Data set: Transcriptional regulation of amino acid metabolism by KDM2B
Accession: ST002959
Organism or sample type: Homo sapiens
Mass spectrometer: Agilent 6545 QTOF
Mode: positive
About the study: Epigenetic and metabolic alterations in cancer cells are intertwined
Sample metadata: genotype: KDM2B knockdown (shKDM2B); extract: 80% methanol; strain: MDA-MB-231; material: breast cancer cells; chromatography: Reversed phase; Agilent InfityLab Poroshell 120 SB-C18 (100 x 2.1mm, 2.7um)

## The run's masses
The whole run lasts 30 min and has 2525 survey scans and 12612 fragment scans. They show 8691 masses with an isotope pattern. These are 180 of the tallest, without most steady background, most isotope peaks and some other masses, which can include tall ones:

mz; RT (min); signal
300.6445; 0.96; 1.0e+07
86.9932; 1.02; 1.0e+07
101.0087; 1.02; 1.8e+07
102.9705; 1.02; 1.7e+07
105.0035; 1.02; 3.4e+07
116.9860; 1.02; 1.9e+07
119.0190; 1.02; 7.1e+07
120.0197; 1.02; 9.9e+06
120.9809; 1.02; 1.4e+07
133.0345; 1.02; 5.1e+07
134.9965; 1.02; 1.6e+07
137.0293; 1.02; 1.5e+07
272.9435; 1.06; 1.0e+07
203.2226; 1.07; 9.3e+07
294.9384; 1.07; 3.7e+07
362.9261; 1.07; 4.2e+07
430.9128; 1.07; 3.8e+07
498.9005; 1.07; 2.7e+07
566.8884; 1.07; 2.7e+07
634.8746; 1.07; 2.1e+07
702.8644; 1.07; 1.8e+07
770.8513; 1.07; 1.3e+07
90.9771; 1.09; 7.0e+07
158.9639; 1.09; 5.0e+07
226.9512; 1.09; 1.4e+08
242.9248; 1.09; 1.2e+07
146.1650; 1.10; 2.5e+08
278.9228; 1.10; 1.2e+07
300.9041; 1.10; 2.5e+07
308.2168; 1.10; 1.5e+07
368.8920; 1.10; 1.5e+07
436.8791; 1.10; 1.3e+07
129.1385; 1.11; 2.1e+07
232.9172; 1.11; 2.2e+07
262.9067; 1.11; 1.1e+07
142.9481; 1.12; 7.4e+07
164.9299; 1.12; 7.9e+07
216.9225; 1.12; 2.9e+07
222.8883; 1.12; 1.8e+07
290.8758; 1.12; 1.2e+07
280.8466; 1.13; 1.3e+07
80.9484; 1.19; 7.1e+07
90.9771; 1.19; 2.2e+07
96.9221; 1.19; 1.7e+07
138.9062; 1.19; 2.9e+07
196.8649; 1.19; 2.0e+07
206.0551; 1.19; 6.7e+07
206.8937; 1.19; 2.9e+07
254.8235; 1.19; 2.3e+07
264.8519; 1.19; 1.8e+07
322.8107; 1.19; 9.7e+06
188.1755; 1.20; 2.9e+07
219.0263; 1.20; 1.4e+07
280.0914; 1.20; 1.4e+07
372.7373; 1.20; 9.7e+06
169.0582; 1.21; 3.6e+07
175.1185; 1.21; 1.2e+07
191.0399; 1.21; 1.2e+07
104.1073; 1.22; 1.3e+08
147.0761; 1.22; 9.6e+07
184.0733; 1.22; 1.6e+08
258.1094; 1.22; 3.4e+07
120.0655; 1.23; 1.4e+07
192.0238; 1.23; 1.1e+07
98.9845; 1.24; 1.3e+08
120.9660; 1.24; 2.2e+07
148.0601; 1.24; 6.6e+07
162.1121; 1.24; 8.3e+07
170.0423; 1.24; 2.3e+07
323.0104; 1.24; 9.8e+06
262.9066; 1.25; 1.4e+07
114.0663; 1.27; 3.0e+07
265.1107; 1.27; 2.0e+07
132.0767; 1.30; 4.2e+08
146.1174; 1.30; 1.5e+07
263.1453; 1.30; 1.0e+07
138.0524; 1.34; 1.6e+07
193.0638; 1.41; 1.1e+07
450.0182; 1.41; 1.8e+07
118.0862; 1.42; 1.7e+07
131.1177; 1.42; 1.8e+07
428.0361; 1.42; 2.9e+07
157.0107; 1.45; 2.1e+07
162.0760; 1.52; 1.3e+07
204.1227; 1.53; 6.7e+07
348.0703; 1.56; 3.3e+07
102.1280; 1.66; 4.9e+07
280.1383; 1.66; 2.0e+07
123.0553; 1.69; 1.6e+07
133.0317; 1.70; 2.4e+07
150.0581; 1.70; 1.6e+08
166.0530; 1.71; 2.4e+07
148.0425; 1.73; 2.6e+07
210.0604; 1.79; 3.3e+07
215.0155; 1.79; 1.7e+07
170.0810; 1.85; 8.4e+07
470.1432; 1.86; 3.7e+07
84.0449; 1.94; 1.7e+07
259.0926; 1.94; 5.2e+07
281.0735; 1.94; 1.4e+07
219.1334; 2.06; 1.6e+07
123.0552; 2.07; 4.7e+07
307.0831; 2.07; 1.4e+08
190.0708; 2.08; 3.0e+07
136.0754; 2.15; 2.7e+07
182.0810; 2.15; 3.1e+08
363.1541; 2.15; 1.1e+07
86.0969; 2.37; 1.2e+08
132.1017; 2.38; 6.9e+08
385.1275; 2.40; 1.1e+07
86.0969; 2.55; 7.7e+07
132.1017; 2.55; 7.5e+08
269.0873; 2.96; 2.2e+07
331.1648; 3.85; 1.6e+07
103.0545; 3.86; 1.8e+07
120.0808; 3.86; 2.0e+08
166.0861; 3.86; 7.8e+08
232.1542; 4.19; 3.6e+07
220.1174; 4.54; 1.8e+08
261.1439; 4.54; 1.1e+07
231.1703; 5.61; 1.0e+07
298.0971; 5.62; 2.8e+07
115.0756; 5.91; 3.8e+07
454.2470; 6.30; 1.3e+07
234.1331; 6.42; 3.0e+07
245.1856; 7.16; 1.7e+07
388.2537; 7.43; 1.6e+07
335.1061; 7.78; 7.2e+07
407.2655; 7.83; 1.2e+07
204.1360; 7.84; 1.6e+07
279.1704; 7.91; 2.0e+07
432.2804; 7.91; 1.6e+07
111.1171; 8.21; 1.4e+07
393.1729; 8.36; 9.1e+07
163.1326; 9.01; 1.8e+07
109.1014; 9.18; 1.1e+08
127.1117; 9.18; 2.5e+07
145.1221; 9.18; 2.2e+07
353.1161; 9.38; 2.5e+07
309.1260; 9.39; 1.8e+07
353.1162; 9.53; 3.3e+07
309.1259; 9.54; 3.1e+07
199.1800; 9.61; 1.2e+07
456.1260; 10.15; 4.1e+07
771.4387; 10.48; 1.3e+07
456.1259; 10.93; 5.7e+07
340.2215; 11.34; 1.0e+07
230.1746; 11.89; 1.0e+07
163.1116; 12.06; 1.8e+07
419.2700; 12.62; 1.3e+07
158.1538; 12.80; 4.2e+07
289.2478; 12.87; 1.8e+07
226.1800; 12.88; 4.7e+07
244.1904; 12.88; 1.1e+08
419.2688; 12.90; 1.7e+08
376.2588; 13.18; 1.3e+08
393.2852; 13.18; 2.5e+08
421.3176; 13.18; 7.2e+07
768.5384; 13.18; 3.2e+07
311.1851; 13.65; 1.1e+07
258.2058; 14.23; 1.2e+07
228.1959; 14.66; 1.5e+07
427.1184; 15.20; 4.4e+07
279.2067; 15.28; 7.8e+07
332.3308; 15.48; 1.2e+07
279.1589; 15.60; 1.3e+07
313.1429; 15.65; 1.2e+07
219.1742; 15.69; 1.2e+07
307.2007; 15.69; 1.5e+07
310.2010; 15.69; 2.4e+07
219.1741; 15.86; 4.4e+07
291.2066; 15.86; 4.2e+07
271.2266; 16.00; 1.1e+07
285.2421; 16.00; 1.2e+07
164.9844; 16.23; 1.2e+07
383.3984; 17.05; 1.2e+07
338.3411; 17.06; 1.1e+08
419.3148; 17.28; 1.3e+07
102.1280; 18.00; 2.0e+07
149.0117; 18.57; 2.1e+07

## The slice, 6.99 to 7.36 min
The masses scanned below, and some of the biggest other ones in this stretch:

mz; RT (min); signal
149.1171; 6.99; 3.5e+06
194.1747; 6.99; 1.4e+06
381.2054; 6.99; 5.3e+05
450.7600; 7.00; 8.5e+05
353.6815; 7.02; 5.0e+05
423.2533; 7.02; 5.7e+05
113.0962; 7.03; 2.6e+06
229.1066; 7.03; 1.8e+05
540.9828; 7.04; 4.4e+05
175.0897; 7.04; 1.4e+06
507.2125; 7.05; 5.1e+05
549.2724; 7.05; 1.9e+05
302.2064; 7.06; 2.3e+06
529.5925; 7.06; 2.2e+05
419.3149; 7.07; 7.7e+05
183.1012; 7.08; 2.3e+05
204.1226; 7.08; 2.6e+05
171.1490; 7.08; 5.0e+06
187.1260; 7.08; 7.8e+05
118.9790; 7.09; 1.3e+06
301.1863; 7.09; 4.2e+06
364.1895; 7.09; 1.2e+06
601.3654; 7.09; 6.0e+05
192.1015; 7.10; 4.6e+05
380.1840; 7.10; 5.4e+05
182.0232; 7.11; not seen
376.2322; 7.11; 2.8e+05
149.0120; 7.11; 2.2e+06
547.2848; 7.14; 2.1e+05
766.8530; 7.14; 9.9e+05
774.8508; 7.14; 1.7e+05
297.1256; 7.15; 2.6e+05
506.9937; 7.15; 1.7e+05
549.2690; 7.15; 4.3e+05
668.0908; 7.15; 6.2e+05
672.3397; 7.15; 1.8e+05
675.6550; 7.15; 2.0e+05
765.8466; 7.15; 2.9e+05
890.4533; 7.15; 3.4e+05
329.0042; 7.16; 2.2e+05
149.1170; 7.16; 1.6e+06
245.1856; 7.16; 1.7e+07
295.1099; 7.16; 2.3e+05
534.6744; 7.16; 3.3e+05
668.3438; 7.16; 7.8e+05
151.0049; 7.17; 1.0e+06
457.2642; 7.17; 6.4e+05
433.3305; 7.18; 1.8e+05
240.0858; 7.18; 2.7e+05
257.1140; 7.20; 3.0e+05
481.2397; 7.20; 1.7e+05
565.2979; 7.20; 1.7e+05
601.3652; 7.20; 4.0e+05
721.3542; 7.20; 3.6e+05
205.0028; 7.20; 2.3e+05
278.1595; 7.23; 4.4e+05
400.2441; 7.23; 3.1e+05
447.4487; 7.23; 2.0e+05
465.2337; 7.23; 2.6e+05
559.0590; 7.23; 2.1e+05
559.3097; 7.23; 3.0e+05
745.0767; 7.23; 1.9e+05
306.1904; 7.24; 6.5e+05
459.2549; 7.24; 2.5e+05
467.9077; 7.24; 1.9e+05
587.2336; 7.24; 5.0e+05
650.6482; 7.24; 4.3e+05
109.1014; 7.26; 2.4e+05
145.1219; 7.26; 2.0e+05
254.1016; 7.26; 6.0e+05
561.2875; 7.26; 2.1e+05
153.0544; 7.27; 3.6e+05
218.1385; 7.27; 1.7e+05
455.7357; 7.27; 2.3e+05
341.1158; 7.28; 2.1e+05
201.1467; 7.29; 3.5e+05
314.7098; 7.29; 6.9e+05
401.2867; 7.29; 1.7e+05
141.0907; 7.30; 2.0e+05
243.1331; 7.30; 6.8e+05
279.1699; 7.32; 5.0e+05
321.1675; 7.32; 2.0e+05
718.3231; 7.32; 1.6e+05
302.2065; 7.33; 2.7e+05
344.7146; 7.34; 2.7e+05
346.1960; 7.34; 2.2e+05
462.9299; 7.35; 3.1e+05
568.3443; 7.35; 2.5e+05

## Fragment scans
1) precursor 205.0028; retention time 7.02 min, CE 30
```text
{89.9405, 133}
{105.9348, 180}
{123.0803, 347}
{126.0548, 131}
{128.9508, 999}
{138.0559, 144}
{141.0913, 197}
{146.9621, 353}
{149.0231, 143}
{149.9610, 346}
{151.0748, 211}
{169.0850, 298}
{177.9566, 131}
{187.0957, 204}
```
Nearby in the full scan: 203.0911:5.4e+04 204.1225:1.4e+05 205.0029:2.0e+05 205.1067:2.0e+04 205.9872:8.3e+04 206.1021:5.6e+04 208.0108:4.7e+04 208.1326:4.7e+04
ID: Likely iron adduct ion: FeC5H11NO4+.

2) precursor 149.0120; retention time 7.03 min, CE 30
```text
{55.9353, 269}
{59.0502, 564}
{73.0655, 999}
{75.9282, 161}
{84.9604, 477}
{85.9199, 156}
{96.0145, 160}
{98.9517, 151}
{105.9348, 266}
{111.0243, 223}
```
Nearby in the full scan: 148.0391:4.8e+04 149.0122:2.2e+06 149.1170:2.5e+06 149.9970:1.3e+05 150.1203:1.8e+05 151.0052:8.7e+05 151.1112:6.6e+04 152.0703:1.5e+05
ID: Likely inorganic or metal-containing ion. This scan alone may not settle the call. The spectrum may be mixed.

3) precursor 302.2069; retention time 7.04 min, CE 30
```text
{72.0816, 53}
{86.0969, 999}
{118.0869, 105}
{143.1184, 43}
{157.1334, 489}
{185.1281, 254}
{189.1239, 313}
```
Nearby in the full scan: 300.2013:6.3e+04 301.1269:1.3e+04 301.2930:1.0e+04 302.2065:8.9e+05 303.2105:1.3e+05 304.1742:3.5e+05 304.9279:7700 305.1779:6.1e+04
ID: Tentatively Ala-Ile-Val, CCC(C)C(NC(=O)C(C)N)C(=O)NC(C(=O)O)C(C)C or a related isomer (C14H27N3O4, [M+H]+).
Peaks:
- 189.1239 C8H17N2O3+
- 157.1334 C8H17N2O+
- 143.1184 C7H15N2O+
- 118.0869 C5H12NO2+
- 86.0969 C5H12N+
- 72.0816 C4H10N+

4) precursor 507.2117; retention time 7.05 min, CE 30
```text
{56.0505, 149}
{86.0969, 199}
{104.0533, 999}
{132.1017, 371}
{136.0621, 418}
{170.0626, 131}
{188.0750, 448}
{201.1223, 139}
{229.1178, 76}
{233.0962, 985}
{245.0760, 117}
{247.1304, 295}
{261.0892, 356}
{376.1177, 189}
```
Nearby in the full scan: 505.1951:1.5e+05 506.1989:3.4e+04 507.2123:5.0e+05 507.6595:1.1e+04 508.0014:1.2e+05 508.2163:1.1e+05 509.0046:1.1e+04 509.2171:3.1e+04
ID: Likely formula C20H34N4O9S ([M+H]+, ion C20H35N4O9S+). Class: Polypeptides.
Peaks:
- 376.1177 C14H22N3O7S+
- 247.1304 C10H19N2O5+
- 245.0760 C13H13N2OS+
- 188.0750 C8H14NO2S+
- 170.0626 C6H10N4S+•
- 132.1017 C6H14NO2+
- 104.0533 C4H10NS+
- 86.0969 C5H12N+
- 56.0505 C3H6N+
Chance of each structure for C20H34N4O9S [M+H]+:
- CCC(C)C(NC(=O)C(CC(=O)O)NC(=O)C(CCC(=O)O)NC(=O)C(N)CCSC)C(=O)O (in silico) (0.05)
- CSCCC(N)C(=O)NC(CCC(=O)O)C(=O)NC(CC(=O)O)C(=O)NC(CC(C)C)C(=O)O (in silico) (0.05)
- none of these (0.90)

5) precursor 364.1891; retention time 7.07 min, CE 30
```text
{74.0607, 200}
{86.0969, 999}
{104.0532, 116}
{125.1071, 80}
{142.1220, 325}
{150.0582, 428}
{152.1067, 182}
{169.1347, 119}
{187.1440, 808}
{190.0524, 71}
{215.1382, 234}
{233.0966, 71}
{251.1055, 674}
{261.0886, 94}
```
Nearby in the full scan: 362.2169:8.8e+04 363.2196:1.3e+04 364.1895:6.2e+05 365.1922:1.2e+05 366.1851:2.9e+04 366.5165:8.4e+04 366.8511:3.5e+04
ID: Tentatively Thr-Ile-Met, CCC(C)C(NC(=O)C(N)C(C)O)C(=O)NC(CCSC)C(=O)O or a related isomer (C15H29N3O5S, [M+H]+). Class: Polypeptides.
Peaks:
- 233.0966 C9H17N2O3S+
- 187.1440 C9H19N2O2+
- 169.1347 C9H17N2O+
- 152.1067 C9H14NO+
- 150.0582 C5H12NO2S+
- 125.1071 C7H13N2+
- 104.0532 C4H10NS+
- 86.0969 C5H12N+
- 74.0607 C3H8NO+

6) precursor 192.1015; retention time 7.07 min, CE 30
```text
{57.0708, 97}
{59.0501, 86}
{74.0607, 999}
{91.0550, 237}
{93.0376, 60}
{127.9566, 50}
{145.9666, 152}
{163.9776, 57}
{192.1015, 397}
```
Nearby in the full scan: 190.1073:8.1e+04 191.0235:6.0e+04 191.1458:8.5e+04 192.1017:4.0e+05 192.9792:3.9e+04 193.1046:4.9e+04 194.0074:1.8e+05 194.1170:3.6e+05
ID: Composition C11H14NO2+; not identified further. Class: Benzene and substituted derivatives.
Peaks:
- 192.1015 precursor
- 91.0550 C7H7+
- 74.0607 C3H8NO+
- 59.0501 C3H7O+
- 57.0708 C4H9+

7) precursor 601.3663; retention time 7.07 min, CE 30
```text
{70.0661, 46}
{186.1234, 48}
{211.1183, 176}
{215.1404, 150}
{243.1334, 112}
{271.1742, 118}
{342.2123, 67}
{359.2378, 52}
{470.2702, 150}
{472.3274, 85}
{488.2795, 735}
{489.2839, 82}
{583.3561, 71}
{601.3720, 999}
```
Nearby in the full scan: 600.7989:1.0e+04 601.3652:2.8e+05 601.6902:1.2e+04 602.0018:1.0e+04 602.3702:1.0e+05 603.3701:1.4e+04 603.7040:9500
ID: Mass differences fit C5H7NO3 to 472.3274.

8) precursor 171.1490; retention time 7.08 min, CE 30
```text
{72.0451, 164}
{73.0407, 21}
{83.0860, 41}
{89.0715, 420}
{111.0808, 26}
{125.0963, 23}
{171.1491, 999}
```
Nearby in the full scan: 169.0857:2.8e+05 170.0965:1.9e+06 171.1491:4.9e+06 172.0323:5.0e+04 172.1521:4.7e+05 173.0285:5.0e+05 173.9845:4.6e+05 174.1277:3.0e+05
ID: Tentatively 3-Cyclohexyl-1,1-dimethylurea, CN(C)C(=O)NC1CCCCC1 (C9H18N2O, [M+H]+).
Peaks:
- 171.1491 precursor
- 125.0963 C8H13O+ (CH6N2 lost)
- 111.0808 C7H11O+ (C2H8N2 lost)
- 89.0715 C3H9N2O+ (C6H10 lost)
- 83.0860 C6H11+ (C3H8N2O lost)
- 73.0407 C2H5N2O+ (C7H14 lost)
- 72.0451 C3H6NO+ (C6H13N lost)
Chance of each structure for C9H18N2O [M+H]+:
- 3-Cyclohexyl-1,1-dimethylurea, CN(C)C(=O)NC1CCCCC1 (0.65)
- none of these (0.35)

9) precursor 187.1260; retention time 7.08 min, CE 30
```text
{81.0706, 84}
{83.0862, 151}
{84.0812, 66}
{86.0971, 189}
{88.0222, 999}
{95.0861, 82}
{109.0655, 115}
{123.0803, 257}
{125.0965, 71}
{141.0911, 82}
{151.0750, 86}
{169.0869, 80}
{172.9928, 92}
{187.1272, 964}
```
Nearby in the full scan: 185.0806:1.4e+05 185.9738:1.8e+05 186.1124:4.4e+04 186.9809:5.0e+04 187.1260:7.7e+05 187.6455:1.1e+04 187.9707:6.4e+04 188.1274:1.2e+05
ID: Tentative composition C9H19N2S+. This scan alone may not settle the call.
Peaks:
- 187.1272 precursor
- 95.0861 C7H11+ (C2H8N2S lost)
- 88.0222 C3H6NS+ (C6H13N lost)
- 86.0971 C5H12N+
- 84.0812 C5H10N+
- 83.0862 C6H11+
- 81.0706 C6H9+
Chance of each structure for C9H18N2S [M+H]+:
- 3-cyclohexyl-1,1-dimethylthiourea, CN(C)C(=S)NC1CCCCC1 (0.28)
- none of these (0.72)

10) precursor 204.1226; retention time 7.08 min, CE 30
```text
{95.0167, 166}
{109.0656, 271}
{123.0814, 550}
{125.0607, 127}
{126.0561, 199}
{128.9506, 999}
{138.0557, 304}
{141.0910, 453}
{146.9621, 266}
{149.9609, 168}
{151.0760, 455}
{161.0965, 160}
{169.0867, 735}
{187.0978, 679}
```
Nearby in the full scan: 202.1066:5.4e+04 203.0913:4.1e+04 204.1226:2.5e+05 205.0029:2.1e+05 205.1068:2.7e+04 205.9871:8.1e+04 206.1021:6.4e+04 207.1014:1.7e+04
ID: Composition C9H18NO4+; not identified further.
Peaks:
- 187.0978 C9H15O4+ (NH3 lost)
- 169.0867 C9H13O3+ (H2O + NH3 lost)
- 151.0760 C9H11O2+ (2 H2O + NH3 lost)
- 141.0910 C8H13O2+ (CH5NO2 lost)
- 125.0607 C7H9O2+
- 123.0814 C8H11O+
- 109.0656 C7H9O+

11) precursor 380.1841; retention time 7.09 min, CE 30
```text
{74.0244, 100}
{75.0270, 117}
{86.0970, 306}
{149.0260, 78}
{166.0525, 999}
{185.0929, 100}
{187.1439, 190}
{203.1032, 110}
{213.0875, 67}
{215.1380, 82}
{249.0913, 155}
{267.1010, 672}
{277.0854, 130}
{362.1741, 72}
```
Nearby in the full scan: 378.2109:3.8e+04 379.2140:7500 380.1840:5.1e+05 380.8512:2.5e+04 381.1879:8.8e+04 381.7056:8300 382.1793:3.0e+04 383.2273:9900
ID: Likely formula C15H29N3O6S ([M+H]+, ion C15H30N3O6S+). Class: Polypeptides.
Peaks:
- 277.0854 C10H17N2O5S+
- 267.1010 C9H19N2O5S+
- 249.0913 C9H17N2O4S+
- 213.0875 C9H13N2O4+
- 203.1032 C8H15N2O4+
- 187.1439 C9H19N2O2+
- 185.0929 C8H13N2O3+
- 166.0525 C11H6N2+•
- 86.0970 C5H12N+
- 75.0270 C3H7S+
- 74.0244 C2H4NO2+
Chance of each structure for C15H29N3O6S [M+H]+:
- CCC(C)C(N)C(=O)NC(C(=O)NC(CCS(C)=O)C(=O)O)C(C)O (in silico) (0.09)
- CC(C)CC(N)C(=O)NC(C(=O)NC(CCS(C)=O)C(=O)O)C(C)O (in silico) (0.05)
- none of these (0.86)

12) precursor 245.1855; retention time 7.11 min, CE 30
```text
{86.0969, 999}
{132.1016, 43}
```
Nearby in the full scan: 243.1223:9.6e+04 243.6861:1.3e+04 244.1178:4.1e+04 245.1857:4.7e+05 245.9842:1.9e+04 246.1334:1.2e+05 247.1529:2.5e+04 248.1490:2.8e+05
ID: Likely formula C12H24N2O3 ([M+H]+, ion C12H25N2O3+). Class: Carboxylic acids and derivatives.
Peaks:
- 132.1016 C6H14NO2+
- 86.0969 C5H12N+
Chance of each structure for C12H24N2O3 [M+H]+:
- Isoleucylisoleucine, CCC(C)C(N)C(=O)NC(C(=O)O)C(C)CC (0.06)
- Leucylleucine, CC(C)CC(N)C(=O)NC(CC(C)C)C(=O)O (0.05)
- H-Leu-Ile-OH, CCC(C)C(NC(=O)C(N)CC(C)C)C(=O)O (0.05)
- H-Ile-Leu-OH, CCC(C)C(N)C(=O)NC(CC(C)C)C(=O)O (0.04)
- none of these (0.80)

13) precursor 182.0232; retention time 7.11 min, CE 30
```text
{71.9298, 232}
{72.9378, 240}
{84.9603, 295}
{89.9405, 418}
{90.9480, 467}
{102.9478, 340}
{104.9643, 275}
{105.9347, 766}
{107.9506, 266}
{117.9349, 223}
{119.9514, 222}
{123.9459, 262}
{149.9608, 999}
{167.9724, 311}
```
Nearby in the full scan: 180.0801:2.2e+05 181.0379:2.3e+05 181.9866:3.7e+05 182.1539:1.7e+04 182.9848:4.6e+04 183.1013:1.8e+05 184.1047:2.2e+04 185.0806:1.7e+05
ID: Likely inorganic or metal-containing ion.

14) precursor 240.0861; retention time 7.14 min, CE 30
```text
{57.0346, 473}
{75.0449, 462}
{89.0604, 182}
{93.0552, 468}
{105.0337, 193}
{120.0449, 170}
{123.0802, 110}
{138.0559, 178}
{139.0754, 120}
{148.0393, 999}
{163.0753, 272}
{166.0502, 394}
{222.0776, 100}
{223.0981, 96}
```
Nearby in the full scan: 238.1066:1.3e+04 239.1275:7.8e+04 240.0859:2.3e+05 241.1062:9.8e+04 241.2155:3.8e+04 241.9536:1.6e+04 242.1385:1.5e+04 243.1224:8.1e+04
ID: Likely formula C11H13NO5 ([M+H]+, ion C11H14NO5+).
Peaks:
- 222.0776 C11H12NO4+ (H2O lost)
- 166.0502 C8H8NO3+ (C3H6O2 lost)
- 163.0753 C10H11O2+ (CH3NO3 lost)
- 148.0393 C8H6NO2+ (C3H8O3 lost)
- 139.0754 C8H11O2+
- 138.0559 C7H8NO2+
- 123.0802 C8H11O+
- 120.0449 C7H6NO+
- 105.0337 C7H5O+
- 93.0552 C3H9O3+
- 89.0604 C4H9O2+
- 75.0449 C3H7O2+
- 57.0346 C3H5O+

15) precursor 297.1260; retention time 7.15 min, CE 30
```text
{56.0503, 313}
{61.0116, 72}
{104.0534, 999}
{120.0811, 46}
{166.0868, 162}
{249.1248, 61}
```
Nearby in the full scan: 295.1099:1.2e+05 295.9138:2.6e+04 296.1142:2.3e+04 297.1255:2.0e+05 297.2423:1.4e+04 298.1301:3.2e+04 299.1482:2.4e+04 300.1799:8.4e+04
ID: [M+H]+ of H-Met-Phe-OH (C14H20N2O3S); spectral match. N(C(=O)C(N)CCSC)C(Cc1ccccc1)C(=O)O. Compound class: Carboxylic acids and derivatives.
Peaks:
- 249.1248 C13H17N2O3+ (CH4S lost)
- 166.0868 C9H12NO2+ (piece *NC(Cc1ccccc1)C(=O)O)
- 120.0811 C8H10N+ phenylalanine immonium
- 104.0534 C4H10NS+ (piece *C(N)CCSC)
- 61.0116 C2H5S+
- 56.0503 C3H6N+

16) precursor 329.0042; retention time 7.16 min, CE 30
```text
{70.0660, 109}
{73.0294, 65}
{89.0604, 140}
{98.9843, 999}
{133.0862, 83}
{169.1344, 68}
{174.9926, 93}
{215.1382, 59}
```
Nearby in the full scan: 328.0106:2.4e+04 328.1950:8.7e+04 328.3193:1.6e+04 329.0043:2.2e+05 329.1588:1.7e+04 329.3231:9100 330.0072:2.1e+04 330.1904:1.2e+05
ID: Small ions: 89.0604 C4H9O2+. Candidate ion formulas, none certain: C6H11N4O8P2+ 0.15.

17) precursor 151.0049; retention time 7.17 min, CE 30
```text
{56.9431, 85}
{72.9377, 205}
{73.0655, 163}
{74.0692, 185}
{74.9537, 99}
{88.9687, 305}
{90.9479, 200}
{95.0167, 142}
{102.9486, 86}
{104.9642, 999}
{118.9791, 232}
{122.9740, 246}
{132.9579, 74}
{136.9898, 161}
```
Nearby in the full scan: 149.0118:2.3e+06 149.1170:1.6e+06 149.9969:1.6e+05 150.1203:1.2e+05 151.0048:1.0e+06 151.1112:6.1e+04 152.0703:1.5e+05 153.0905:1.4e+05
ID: Likely inorganic or metal-containing ion.

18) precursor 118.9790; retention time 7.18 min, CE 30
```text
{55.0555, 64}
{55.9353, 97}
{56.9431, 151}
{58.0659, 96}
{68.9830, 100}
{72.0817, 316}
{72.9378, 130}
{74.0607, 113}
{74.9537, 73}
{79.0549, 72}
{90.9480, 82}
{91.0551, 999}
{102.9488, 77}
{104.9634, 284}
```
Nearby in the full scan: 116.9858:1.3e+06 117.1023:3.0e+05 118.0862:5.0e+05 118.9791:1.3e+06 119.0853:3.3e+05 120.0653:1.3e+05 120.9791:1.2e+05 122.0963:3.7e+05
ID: Likely inorganic or metal-containing ion. This scan alone may not settle the call.

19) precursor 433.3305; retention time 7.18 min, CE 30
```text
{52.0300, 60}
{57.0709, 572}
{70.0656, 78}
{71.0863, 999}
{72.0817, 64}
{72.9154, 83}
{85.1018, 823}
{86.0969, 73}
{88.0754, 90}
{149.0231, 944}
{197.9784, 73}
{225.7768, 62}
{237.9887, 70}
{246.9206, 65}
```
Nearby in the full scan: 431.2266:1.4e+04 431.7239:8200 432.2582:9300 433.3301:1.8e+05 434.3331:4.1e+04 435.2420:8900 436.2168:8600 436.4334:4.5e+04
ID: Tentatively CCCCCCCCCCOC(=O)c1ccccc1C(=O)OCCC(C)CC(C)(C)C or a related isomer (C27H44O4, [M+H]+). Class: Benzene and substituted derivatives. This scan alone may not settle the call.
Peaks:
- 149.0231 C8H5O3+
- 85.1018 C6H13+
- 71.0863 C5H11+
- 57.0709 C4H9+

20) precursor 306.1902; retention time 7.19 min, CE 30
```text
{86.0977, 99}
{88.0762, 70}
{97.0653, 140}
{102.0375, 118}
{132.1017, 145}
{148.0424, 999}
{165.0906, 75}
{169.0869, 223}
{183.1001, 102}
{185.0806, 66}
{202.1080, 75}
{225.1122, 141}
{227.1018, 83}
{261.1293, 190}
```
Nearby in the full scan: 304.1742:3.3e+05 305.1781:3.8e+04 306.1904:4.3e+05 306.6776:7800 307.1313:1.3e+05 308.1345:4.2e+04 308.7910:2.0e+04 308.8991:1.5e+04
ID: Tentative composition C14H28NO6+. This scan alone may not settle the call. Much of the strong signal is not assigned to this ion.

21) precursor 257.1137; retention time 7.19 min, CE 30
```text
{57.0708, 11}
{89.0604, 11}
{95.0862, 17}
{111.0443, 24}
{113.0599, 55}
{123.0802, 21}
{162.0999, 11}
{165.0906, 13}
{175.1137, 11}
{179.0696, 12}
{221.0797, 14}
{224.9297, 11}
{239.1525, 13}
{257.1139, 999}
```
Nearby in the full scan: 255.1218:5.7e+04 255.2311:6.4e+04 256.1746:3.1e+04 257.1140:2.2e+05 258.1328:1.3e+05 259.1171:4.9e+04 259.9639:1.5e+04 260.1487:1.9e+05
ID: Tentative composition C11H17N2O5+. Another ion of the same compound would help confirm this.
Peaks:
- 257.1139 precursor
- 165.0906 C10H13O2+ (CH4N2O3 lost)
- 123.0802 C8H11O+
- 113.0599 C6H9O2+
- 111.0443 C6H7O2+
- 95.0862 C7H11+
- 89.0604 C4H9O2+
- 57.0708 C4H9+

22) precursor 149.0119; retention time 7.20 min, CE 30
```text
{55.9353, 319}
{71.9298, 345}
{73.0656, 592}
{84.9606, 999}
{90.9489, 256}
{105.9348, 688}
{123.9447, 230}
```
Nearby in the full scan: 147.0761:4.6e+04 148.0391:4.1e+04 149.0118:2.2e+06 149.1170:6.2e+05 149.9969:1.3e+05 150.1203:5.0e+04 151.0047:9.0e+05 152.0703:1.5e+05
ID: Likely inorganic or metal-containing ion.

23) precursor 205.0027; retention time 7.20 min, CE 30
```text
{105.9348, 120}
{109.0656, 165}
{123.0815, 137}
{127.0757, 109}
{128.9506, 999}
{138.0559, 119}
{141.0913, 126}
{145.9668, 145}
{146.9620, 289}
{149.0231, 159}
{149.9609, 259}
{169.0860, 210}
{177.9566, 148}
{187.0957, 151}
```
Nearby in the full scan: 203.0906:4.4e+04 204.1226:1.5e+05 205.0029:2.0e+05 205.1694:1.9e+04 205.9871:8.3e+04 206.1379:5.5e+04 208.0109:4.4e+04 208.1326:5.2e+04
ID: Likely iron adduct ion: FeC5H11NO4+.

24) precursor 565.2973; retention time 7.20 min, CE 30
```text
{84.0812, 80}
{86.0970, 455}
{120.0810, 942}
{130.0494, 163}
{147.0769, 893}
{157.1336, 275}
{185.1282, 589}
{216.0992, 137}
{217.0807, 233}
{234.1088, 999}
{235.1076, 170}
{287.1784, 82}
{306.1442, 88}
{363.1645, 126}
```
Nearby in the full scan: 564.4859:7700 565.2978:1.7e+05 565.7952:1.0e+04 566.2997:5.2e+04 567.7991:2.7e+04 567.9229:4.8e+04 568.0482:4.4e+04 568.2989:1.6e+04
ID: Likely formula C26H40N6O8 ([M+H]+, ion C26H41N6O8+). Class: Carboxylic acids and derivatives.
Peaks:
- 363.1645 C12H23N6O7+
- 235.1076 C10H13N5O2+•
- 234.1088 C8H16N3O5+
- 217.0807 C6H11N5O4+•
- 216.0992 C8H14N3O4+
- 185.1282 C9H17N2O2+
- 157.1336 C8H17N2O+
- 147.0769 C5H11N2O3+
- 120.0810 C8H10N+
- 86.0970 C5H12N+
- 84.0812 C5H10N+

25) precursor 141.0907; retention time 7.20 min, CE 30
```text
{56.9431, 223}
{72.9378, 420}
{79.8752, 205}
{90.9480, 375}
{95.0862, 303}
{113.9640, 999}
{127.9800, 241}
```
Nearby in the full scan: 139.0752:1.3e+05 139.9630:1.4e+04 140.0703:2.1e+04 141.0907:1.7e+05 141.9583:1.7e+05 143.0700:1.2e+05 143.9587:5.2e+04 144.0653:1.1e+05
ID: Likely formula C8H12O2 ([M+H]+, ion C8H13O2+). Much of the strong signal is not assigned to this ion.

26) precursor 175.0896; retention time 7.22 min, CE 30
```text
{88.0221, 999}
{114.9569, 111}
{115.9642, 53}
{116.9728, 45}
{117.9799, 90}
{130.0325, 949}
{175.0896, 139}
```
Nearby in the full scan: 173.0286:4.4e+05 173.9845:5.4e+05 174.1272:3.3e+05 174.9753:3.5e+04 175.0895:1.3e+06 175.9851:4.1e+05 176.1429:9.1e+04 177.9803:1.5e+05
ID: Likely formula C7H14N2OS ([M+H]+, ion C7H15N2OS+).
Peaks:
- 175.0896 precursor
- 130.0325 C5H8NOS+ (C2H7N lost)
- 88.0221 C3H6NS+ (C4H9NO lost)
Chance of each structure for C7H14N2OS [M+H]+:
- N,N-dimethylmorpholine-4-carbothioamide, CN(C)C(=S)N1CCOCC1 (0.37)
- none of these (0.63)

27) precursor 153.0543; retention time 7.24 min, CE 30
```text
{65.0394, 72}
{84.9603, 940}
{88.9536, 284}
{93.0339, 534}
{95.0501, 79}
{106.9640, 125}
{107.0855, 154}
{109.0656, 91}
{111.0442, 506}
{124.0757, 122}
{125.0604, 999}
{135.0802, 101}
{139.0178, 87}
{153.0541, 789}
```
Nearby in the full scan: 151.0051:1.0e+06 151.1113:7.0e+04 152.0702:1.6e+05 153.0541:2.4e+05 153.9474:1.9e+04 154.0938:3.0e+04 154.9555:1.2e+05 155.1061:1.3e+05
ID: Tentatively Vanillin, COc1cc(C=O)ccc1O or a related isomer (C8H8O3, [M+H]+).
Peaks:
- 153.0541 precursor
- 125.0604 C7H9O2+ (CO lost)
- 111.0442 C6H7O2+ (C2H2O lost)
- 109.0656 C7H9O+ (CO2 lost)
- 95.0501 C6H7O+ (C2H2O2 lost)
- 93.0339 C6H5O+ (C2H4O2 lost)
- 65.0394 C5H5+ (C3H4O3 lost)
Chance of each structure for C8H8O3 [M+H]+:
- Vanillin, COc1cc(C=O)ccc1O (0.20)
- none of these (0.80)

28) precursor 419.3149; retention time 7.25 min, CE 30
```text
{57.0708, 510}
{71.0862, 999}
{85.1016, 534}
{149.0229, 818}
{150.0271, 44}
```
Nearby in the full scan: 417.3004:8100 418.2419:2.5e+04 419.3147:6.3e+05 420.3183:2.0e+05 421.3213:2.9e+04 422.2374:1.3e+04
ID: Small ions: 85.1016 C6H13+, 71.0862 C5H11+.

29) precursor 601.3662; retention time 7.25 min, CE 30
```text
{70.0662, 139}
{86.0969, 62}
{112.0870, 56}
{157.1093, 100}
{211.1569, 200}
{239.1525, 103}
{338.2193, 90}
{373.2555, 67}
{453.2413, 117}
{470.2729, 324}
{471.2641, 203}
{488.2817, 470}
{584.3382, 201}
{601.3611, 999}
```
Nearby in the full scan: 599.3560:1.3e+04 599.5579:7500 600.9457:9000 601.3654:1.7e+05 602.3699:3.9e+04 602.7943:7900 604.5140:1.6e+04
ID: Small ions: 157.1093 C6H13N4O+, 112.0870 C5H10N3+, 86.0969 C5H12N+.

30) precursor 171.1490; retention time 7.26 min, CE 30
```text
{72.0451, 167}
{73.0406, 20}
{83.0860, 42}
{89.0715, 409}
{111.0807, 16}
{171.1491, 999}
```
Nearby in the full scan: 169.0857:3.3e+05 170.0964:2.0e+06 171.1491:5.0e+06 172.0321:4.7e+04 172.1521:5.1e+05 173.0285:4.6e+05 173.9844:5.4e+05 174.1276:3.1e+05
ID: Tentatively 3-Cyclohexyl-1,1-dimethylurea, CN(C)C(=O)NC1CCCCC1 (C9H18N2O, [M+H]+).
Peaks:
- 171.1491 precursor
- 111.0807 C7H11O+ (C2H8N2 lost)
- 89.0715 C3H9N2O+ (C6H10 lost)
- 83.0860 C6H11+ (C3H8N2O lost)
- 73.0406 C2H5N2O+ (C7H14 lost)
- 72.0451 C3H6NO+ (C6H13N lost)
Chance of each structure for C9H18N2O [M+H]+:
- 3-Cyclohexyl-1,1-dimethylurea, CN(C)C(=O)NC1CCCCC1 (0.65)
- none of these (0.35)

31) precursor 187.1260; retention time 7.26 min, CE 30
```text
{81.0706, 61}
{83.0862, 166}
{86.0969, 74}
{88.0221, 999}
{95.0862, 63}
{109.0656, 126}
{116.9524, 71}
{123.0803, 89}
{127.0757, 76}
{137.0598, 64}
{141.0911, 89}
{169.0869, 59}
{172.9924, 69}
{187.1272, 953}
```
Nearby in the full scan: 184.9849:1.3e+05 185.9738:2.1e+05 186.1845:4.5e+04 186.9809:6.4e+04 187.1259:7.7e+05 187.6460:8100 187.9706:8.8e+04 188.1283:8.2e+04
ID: Likely formula C9H18N2S ([M+H]+, ion C9H19N2S+).
Peaks:
- 187.1272 precursor
- 95.0862 C7H11+ (C2H8N2S lost)
- 88.0221 C3H6NS+ (C6H13N lost)
- 86.0969 C5H12N+
- 83.0862 C6H11+
- 81.0706 C6H9+
Chance of each structure for C9H18N2S [M+H]+:
- 3-cyclohexyl-1,1-dimethylthiourea, CN(C)C(=S)NC1CCCCC1 (0.45)
- none of these (0.55)

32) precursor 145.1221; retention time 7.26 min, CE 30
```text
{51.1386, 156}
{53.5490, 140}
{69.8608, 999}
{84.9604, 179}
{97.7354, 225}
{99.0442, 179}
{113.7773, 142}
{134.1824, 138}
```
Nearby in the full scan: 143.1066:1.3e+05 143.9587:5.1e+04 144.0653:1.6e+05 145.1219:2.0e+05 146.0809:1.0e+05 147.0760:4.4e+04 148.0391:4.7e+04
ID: Composition C8H17O2+; not identified further. This scan alone may not settle the call. Much of the strong signal is not assigned to this ion.

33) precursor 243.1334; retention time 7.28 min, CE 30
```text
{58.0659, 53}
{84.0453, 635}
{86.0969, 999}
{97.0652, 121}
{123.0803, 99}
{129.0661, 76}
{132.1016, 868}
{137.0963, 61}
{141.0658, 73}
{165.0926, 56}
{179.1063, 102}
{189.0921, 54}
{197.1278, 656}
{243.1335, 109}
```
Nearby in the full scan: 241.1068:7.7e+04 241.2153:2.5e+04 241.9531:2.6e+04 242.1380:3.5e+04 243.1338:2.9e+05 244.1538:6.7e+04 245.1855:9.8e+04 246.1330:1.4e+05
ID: Likely formula C11H18N2O4 ([M+H]+, ion C11H19N2O4+). Class: Carboxylic acids and derivatives.
Peaks:
- 243.1335 precursor
- 141.0658 C6H9N2O2+
- 137.0963 C9H13O+
- 132.1016 C6H14NO2+
- 129.0661 C5H9N2O2+
- 123.0803 C8H11O+
- 97.0652 C6H9O+
- 86.0969 C5H12N+
- 84.0453 C4H6NO+
- 58.0659 C3H8N+
Chance of each structure for C11H18N2O4 [M+H]+:
- Pyroglutamylleucine, CC(C)CC(NC(=O)C1CCC(=O)N1)C(=O)O (0.13)
- CC(C)CC1NC(=O)C(CCC(=O)O)NC1=O (0.03)
- none of these (0.84)

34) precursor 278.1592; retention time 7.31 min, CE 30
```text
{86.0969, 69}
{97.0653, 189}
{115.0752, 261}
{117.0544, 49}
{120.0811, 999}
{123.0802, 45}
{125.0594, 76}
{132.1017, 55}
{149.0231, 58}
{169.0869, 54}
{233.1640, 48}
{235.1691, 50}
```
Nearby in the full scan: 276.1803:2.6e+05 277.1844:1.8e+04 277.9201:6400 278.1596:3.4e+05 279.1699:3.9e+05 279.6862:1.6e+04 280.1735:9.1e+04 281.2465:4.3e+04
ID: Composition C12H24NO6+; not identified further. This scan alone may not settle the call.
Peaks:
- 169.0869 C9H13O3+
- 149.0231 C8H5O3+
- 125.0594 C7H9O2+
- 123.0802 C8H11O+
- 117.0544 C5H9O3+
- 115.0752 C6H11O2+
- 97.0653 C6H9O+

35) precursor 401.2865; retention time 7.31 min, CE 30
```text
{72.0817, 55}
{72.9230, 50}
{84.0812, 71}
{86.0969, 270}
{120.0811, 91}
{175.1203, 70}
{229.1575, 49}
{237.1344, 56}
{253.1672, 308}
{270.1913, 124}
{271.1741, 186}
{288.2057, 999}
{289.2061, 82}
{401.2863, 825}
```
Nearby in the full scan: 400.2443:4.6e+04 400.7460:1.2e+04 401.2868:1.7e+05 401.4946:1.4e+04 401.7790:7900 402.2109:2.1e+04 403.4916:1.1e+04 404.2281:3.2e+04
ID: Likely leucylisoleucylarginine, CCC(C)C(NC(=O)C(N)CC(C)C)C(=O)NC(CCCN=C(N)N)C(=O)O or a close isomer (C18H36N6O4, [M+H]+). Class: Polypeptides.
Peaks:
- 401.2863 precursor
- 253.1672 C12H21N4O2+
- 175.1203 C6H15N4O2+
- 120.0811 C8H10N+
- 86.0969 C5H12N+
- 84.0812 C5H10N+
- 72.0817 C4H10N+

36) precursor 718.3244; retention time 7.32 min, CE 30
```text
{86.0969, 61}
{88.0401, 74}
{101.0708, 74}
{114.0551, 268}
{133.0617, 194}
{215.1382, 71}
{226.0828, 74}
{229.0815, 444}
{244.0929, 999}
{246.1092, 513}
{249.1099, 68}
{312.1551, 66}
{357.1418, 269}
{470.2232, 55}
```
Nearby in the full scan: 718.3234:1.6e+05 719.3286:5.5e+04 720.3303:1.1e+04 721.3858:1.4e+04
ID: Small ions: 114.0551 C5H8NO2+, 88.0401 C3H6NO2+, 86.0969 C5H12N+.

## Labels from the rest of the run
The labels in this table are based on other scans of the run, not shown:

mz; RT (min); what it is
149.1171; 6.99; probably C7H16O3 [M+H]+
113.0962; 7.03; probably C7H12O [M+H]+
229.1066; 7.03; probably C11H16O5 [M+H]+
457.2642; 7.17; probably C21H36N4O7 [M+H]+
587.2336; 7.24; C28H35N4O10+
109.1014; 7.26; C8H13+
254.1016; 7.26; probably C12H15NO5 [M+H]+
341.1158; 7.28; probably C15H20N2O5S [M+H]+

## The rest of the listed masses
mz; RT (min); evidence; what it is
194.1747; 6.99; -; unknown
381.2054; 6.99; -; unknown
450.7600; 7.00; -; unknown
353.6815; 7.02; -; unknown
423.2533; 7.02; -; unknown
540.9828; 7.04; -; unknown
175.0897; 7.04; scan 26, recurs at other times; probably C7H14N2OS [M+H]+ (perhaps background, or a peak's tail)
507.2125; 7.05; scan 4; probably C20H34N4O9S [M+H]+
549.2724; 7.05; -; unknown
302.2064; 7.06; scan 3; tentatively Ala-Ile-Val or an isomer, C14H27N3O4 [M+H]+
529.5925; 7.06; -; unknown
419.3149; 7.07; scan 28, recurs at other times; unknown (perhaps background, or a peak's tail)
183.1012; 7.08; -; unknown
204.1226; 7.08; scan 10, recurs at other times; C9H18NO4+ (perhaps background, or a peak's tail)
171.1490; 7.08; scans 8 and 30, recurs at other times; tentatively 3-Cyclohexyl-1,1-dimethylurea, C9H18N2O [M+H]+ (perhaps background, or a peak's tail)
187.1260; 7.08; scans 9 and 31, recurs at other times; probably C9H18N2S [M+H]+ (perhaps background, or a peak's tail)
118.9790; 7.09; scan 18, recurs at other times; probably an inorganic or metal-containing ion (perhaps background, or a peak's tail)
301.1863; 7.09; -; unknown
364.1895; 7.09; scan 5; tentatively Thr-Ile-Met or an isomer, C15H29N3O5S [M+H]+
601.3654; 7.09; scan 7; unknown
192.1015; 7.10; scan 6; C11H14NO2+
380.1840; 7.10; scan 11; probably C15H29N3O6S [M+H]+
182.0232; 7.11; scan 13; probably an inorganic or metal-containing ion (not in the survey scan, so doubtful)
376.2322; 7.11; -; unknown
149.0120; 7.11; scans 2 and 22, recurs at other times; probably an inorganic or metal-containing ion (perhaps background, or a peak's tail)
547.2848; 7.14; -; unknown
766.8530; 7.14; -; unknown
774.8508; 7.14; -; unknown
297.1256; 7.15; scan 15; putatively H-Met-Phe-OH, C14H20N2O3S [M+H]+
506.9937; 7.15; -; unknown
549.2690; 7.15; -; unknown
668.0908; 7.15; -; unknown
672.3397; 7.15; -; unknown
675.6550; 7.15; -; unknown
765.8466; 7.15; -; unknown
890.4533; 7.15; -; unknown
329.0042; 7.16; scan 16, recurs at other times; unknown (perhaps background, or a peak's tail)
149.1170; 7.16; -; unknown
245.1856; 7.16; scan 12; probably C12H24N2O3 [M+H]+
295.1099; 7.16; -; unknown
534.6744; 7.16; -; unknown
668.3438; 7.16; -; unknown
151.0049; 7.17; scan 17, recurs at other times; probably an inorganic or metal-containing ion (perhaps background, or a peak's tail)
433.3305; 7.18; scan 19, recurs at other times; tentatively CCCCCCCCCCOC(=O)c1ccccc1C(=O)OCCC(C)CC(C)(C)C or an isomer, C27H44O4 [M+H]+, usually a lab contaminant (perhaps background, or a peak's tail)
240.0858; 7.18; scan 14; probably C11H13NO5 [M+H]+
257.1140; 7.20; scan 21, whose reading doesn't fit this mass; unknown
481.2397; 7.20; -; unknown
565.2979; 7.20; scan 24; probably C26H40N6O8 [M+H]+
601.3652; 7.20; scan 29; unknown
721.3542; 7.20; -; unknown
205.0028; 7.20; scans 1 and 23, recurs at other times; probably an iron adduct ion (perhaps background, or a peak's tail)
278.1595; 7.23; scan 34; probably C12H24NO6+
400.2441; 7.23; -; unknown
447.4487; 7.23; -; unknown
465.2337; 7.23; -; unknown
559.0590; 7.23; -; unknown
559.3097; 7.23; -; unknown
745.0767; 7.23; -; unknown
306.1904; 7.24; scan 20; tentatively C14H28NO6+ (the spectrum may be mixed)
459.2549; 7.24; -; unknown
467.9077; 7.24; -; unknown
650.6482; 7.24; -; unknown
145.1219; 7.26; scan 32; probably C8H17O2+ (the spectrum may be mixed)
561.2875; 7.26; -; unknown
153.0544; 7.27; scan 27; tentatively Vanillin or an isomer, C8H8O3 [M+H]+
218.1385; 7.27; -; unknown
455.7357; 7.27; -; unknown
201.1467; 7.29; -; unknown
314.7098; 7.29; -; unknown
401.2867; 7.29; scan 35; likely leucylisoleucylarginine or an isomer, C18H36N6O4 [M+H]+
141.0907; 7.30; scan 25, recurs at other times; probably C8H12O2 [M+H]+ (the spectrum may be mixed) (perhaps background, or a peak's tail)
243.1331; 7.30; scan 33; probably C11H18N2O4 [M+H]+
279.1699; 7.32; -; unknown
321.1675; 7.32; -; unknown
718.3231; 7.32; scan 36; unknown
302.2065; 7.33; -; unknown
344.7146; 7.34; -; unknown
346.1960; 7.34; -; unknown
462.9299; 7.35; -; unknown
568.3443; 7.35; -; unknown